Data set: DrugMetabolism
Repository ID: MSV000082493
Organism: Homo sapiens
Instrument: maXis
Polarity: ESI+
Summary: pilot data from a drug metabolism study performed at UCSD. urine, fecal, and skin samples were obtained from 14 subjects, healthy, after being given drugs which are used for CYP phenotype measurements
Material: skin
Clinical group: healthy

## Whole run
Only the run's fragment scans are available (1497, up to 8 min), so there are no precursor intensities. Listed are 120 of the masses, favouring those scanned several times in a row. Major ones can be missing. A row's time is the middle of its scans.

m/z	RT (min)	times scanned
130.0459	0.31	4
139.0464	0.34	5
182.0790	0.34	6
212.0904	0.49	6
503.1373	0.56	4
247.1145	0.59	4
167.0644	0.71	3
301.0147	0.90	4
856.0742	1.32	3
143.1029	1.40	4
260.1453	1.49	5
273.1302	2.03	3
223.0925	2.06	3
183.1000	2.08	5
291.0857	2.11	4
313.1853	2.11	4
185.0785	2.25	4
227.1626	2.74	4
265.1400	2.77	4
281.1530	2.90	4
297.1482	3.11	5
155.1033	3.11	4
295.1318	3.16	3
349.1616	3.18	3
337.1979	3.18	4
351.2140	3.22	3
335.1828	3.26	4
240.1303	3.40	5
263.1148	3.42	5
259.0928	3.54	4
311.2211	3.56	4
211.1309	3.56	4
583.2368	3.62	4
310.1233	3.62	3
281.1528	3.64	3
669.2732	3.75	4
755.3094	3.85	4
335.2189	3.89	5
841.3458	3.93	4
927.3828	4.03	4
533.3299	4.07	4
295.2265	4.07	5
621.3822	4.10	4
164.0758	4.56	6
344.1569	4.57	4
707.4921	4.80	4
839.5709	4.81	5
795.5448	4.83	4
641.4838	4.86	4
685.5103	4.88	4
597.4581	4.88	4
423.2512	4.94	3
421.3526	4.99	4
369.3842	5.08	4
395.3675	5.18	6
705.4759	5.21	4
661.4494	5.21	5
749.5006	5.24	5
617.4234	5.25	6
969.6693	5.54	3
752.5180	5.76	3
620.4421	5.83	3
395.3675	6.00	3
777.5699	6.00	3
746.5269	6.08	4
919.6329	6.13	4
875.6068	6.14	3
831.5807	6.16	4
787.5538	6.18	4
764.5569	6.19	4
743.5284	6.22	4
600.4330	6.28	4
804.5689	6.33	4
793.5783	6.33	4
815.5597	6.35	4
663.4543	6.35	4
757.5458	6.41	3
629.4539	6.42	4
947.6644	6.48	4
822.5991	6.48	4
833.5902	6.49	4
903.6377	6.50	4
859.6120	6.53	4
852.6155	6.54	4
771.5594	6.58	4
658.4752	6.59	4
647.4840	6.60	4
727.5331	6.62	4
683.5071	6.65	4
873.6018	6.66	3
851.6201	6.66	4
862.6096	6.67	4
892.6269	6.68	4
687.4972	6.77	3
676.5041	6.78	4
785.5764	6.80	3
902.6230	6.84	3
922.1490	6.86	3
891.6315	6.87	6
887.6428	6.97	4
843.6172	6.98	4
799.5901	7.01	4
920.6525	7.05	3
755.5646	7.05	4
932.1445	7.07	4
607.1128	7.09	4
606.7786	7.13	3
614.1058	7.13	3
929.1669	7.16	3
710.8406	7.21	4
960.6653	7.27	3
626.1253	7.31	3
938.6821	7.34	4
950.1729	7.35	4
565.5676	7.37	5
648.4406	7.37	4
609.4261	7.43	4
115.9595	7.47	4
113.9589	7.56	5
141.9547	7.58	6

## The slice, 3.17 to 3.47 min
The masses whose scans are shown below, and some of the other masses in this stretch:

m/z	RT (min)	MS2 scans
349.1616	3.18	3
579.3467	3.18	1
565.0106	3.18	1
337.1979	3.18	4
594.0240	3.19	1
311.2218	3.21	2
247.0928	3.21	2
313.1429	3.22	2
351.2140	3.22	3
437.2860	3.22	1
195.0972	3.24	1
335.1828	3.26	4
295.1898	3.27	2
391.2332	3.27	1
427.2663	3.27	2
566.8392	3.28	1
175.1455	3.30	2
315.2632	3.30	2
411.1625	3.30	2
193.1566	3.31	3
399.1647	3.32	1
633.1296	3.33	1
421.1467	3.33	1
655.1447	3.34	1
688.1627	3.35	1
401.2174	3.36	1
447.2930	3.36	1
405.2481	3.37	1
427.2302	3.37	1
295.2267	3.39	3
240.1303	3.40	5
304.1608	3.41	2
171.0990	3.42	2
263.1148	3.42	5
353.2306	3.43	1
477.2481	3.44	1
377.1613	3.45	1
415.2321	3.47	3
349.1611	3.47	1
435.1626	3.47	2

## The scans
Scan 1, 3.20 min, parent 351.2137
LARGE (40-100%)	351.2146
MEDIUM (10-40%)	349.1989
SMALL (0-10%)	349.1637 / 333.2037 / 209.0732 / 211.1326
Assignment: Likely formula C18H32O5 ([M+Na]+, ion C18H32NaO5+).

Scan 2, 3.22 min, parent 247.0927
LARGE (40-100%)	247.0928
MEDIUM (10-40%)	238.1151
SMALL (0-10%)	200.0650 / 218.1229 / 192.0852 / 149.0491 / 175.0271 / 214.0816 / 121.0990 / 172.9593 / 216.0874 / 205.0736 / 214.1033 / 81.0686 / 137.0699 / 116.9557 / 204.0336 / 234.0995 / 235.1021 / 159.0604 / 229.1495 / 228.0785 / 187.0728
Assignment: Tentative composition C12H16NaO4+. A better scan would help confirm this.

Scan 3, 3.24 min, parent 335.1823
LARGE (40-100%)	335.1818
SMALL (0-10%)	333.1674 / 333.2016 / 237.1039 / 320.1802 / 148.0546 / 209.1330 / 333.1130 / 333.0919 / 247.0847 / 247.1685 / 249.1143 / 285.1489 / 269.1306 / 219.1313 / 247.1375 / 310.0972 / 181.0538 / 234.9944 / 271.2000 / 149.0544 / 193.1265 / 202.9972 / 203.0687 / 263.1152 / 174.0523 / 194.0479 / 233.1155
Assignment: Tentative composition C17H28NaO5+. Another ion of the same compound would help confirm this.

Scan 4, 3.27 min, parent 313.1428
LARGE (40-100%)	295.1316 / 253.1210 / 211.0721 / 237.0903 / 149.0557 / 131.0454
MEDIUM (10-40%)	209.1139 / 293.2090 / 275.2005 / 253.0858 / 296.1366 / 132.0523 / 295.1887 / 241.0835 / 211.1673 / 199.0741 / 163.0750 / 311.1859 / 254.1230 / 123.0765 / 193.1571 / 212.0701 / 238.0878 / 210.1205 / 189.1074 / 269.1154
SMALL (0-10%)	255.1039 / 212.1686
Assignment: Likely formula C19H20O4 ([M+H]+, ion C19H21O4+). Much of the strong signal is not assigned to this ion.

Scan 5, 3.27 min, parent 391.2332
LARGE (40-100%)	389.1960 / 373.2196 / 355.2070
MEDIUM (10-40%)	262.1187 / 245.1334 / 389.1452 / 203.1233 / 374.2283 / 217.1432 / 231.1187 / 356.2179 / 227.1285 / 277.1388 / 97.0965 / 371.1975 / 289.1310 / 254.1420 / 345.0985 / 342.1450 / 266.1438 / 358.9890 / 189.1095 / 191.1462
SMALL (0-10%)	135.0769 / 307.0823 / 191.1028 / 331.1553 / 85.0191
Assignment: The ion is C19H35O8+. A better scan would help confirm this.

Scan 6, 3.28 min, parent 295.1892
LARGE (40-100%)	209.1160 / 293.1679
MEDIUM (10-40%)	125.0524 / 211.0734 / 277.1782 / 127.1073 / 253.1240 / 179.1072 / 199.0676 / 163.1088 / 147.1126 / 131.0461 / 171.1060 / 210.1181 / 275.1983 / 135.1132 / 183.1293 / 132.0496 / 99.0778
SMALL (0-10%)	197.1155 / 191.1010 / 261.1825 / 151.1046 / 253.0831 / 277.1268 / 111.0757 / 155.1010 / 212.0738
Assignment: Precursor loses H2O to 277.1782.

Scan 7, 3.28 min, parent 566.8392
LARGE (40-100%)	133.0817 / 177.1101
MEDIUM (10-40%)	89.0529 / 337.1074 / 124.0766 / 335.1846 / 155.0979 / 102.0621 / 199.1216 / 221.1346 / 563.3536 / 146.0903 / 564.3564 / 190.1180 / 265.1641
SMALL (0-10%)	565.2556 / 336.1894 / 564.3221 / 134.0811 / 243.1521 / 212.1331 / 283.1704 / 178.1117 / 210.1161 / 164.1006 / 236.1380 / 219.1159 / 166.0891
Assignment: By mass alone: 146.0903 C5H12N3O2+, 124.0766 C7H10NO+.

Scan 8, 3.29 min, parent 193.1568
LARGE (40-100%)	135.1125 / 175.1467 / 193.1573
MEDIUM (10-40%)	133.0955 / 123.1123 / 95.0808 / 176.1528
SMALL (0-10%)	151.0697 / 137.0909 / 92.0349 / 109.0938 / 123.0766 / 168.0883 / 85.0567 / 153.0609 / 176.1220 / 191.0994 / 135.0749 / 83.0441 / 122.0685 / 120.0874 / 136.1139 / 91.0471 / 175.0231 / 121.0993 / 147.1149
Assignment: The ion is C13H21O+. Much of the strong signal is not assigned to this ion.

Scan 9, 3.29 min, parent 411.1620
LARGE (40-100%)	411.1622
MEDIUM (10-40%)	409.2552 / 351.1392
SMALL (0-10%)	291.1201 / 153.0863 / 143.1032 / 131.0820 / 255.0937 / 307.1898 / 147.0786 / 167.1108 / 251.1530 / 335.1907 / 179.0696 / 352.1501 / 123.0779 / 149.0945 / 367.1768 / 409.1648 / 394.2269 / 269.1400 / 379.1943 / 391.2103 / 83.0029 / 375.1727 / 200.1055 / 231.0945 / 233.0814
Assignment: Tentative composition C18H28NaO9+.
Peak assignments:
123.0779 C6H12NaO+
153.0863 C7H14NaO2+
179.0696 C10H11O3+
269.1400 C14H21O5+
351.1392 C16H24NaO7+ (C2H4O2 lost)
411.1622 C18H28NaO9+ (precursor)

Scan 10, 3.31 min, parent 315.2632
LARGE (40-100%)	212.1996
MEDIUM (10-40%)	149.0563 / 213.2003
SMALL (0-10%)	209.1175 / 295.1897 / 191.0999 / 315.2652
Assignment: Tentatively carboxymethyl-[3-(decanoylamino)propyl]-dimethylazanium, CCCCCCCCCC(=O)NCCC[N+](C)(C)CC(=O)O (C17H34N2O3, [M+H]+). A better scan would help confirm this.
Chance of each structure for C17H35N2O3 [M+H]+:
0.68 carboxymethyl-[3-(decanoylamino)propyl]-dimethylazanium, CCCCCCCCCC(=O)NCCC[N+](C)(C)CC(=O)O
0.32 something else
Peak assignments:
212.1996 C13H26NO+
315.2652 C17H35N2O3+ (precursor)

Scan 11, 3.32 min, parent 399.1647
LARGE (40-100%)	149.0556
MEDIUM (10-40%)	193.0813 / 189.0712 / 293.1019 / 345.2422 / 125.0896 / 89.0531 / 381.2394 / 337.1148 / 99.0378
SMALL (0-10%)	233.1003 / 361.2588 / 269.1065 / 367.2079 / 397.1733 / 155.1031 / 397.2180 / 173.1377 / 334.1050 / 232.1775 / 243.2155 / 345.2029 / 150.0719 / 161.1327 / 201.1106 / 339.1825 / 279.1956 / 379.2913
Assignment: The ion is C19H27O9+. A better scan would help confirm this. Much of the strong signal is not assigned to this ion.

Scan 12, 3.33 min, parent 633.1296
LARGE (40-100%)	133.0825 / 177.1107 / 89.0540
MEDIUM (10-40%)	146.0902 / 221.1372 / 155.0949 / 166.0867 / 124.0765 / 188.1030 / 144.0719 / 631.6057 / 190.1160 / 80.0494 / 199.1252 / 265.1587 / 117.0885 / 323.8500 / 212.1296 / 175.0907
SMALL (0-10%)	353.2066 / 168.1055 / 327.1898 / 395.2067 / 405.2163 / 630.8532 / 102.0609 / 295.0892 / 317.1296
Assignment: By mass alone: 146.0902 C5H12N3O2+, 124.0765 C7H10NO+, 80.0494 C5H6N+.

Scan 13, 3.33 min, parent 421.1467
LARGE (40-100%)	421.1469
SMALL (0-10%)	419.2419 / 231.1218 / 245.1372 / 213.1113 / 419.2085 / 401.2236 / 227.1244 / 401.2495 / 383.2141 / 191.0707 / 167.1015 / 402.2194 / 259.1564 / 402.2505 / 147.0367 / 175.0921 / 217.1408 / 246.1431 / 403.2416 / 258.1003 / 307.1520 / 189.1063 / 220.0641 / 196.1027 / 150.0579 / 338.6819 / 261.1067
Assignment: The ion is C19H26NaO9+. Another ion of the same compound would help confirm this.

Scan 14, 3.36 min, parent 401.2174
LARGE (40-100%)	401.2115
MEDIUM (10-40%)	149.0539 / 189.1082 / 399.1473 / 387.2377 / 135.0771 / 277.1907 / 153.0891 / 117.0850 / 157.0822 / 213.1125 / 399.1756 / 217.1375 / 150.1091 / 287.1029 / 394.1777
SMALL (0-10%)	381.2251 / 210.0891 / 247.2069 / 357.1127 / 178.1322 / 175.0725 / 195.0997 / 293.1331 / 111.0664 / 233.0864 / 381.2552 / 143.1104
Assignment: Tentative composition C20H33O8+. Another ion of the same compound would help confirm this. Much of the strong signal is not assigned to this ion.

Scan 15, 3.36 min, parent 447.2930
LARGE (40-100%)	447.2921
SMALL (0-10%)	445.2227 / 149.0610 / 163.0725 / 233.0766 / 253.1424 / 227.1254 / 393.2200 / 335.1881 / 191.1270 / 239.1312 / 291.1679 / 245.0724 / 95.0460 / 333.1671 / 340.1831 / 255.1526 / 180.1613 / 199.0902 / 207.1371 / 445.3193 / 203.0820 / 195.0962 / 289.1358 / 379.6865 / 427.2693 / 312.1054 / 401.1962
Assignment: Tentative composition C21H44NaO8+. Another ion of the same compound would help confirm this.

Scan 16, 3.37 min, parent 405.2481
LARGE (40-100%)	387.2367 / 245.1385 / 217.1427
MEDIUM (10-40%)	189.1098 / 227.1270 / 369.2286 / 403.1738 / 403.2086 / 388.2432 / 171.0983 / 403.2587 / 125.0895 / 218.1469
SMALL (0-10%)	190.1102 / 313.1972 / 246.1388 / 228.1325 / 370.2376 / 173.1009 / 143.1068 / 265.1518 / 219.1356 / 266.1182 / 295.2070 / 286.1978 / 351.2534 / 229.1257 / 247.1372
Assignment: Tentative composition C20H37O8+.
Peak assignments:
143.1068 C8H15O2+
189.1098 C9H17O4+
217.1427 C11H21O4+
227.1270 C12H19O4+
245.1385 C12H21O5+
313.1972 C17H29O5+ (C3H8O3 lost)
369.2286 C20H33O6+ (2 H2O lost)
387.2367 C20H35O7+ (H2O lost)

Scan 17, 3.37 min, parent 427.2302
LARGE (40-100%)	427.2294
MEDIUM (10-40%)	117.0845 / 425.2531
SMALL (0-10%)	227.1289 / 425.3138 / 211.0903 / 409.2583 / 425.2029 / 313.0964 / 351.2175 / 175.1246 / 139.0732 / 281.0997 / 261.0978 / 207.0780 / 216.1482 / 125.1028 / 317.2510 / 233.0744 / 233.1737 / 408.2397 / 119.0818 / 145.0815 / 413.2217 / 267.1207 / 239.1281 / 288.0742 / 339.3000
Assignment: The ion is C20H36NaO8+. Another ion of the same compound would help confirm this.

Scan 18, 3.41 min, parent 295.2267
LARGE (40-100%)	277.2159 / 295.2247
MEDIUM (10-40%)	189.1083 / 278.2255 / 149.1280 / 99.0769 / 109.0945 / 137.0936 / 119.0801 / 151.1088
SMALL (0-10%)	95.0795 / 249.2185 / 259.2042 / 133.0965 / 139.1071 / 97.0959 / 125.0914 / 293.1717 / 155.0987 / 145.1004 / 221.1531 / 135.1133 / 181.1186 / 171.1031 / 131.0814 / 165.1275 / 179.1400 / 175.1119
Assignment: Likely formula C18H30O3 ([M+H]+, ion C18H31O3+).
Peak assignments:
145.1004 C11H13+
165.1275 C11H17O+
221.1531 C14H21O2+ (C4H10O lost)
249.2185 C17H29O+ (CH2O2 lost)
259.2042 C18H27O+ (2 H2O lost)
277.2159 C18H29O2+ (H2O lost)

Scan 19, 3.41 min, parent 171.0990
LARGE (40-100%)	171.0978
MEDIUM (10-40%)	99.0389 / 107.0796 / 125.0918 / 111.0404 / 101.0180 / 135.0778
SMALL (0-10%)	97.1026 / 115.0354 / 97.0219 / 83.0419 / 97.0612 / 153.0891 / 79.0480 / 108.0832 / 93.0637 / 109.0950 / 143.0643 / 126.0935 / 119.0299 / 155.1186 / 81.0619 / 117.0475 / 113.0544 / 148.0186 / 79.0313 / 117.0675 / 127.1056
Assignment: Precursor loses H2O to 153.0891, 2 H2O to 135.0778, C4H8 to 115.0354.

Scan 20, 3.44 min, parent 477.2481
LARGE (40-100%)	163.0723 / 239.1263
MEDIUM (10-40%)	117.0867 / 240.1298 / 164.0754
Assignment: Tentative composition C26H37O8+. A better scan would help confirm this. Much of the strong signal is not assigned to this ion.

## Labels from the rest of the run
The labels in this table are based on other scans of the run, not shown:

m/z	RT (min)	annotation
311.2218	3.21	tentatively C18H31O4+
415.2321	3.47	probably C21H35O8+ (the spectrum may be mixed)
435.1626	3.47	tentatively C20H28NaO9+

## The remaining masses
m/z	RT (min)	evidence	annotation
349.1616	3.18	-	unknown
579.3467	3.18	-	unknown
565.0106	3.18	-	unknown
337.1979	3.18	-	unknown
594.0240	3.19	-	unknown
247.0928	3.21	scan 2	tentatively C12H16NaO4+
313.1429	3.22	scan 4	probably C19H20O4 [M+H]+ (the spectrum may be mixed)
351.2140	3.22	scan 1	probably C18H32O5 [M+Na]+
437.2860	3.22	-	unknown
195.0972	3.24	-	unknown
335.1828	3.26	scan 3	tentatively C17H28NaO5+
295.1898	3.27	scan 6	unknown
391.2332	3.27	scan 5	probably C19H35O8+
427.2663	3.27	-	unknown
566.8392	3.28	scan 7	unknown
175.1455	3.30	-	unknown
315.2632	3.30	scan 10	tentatively carboxymethyl-[3-(decanoylamino)propyl]-dimethylazanium, C17H34N2O3 [M+H]+, usually a lab contaminant
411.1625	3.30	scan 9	tentatively C18H28NaO9+
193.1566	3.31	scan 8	probably C13H21O+ (the spectrum may be mixed)
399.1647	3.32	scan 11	probably C19H27O9+ (the spectrum may be mixed)
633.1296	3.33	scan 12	unknown
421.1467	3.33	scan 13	probably C19H26NaO9+
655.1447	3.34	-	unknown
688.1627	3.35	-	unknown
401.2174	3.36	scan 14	tentatively C20H33O8+ (the spectrum may be mixed)
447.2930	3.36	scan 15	tentatively C21H44NaO8+
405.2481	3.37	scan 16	tentatively C20H37O8+
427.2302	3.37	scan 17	probably C20H36NaO8+
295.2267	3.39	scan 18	probably C18H30O3 [M+H]+
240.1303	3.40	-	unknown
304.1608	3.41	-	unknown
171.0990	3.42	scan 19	unknown
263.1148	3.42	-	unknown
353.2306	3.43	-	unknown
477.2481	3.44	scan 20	tentatively C26H37O8+ (the spectrum may be mixed)
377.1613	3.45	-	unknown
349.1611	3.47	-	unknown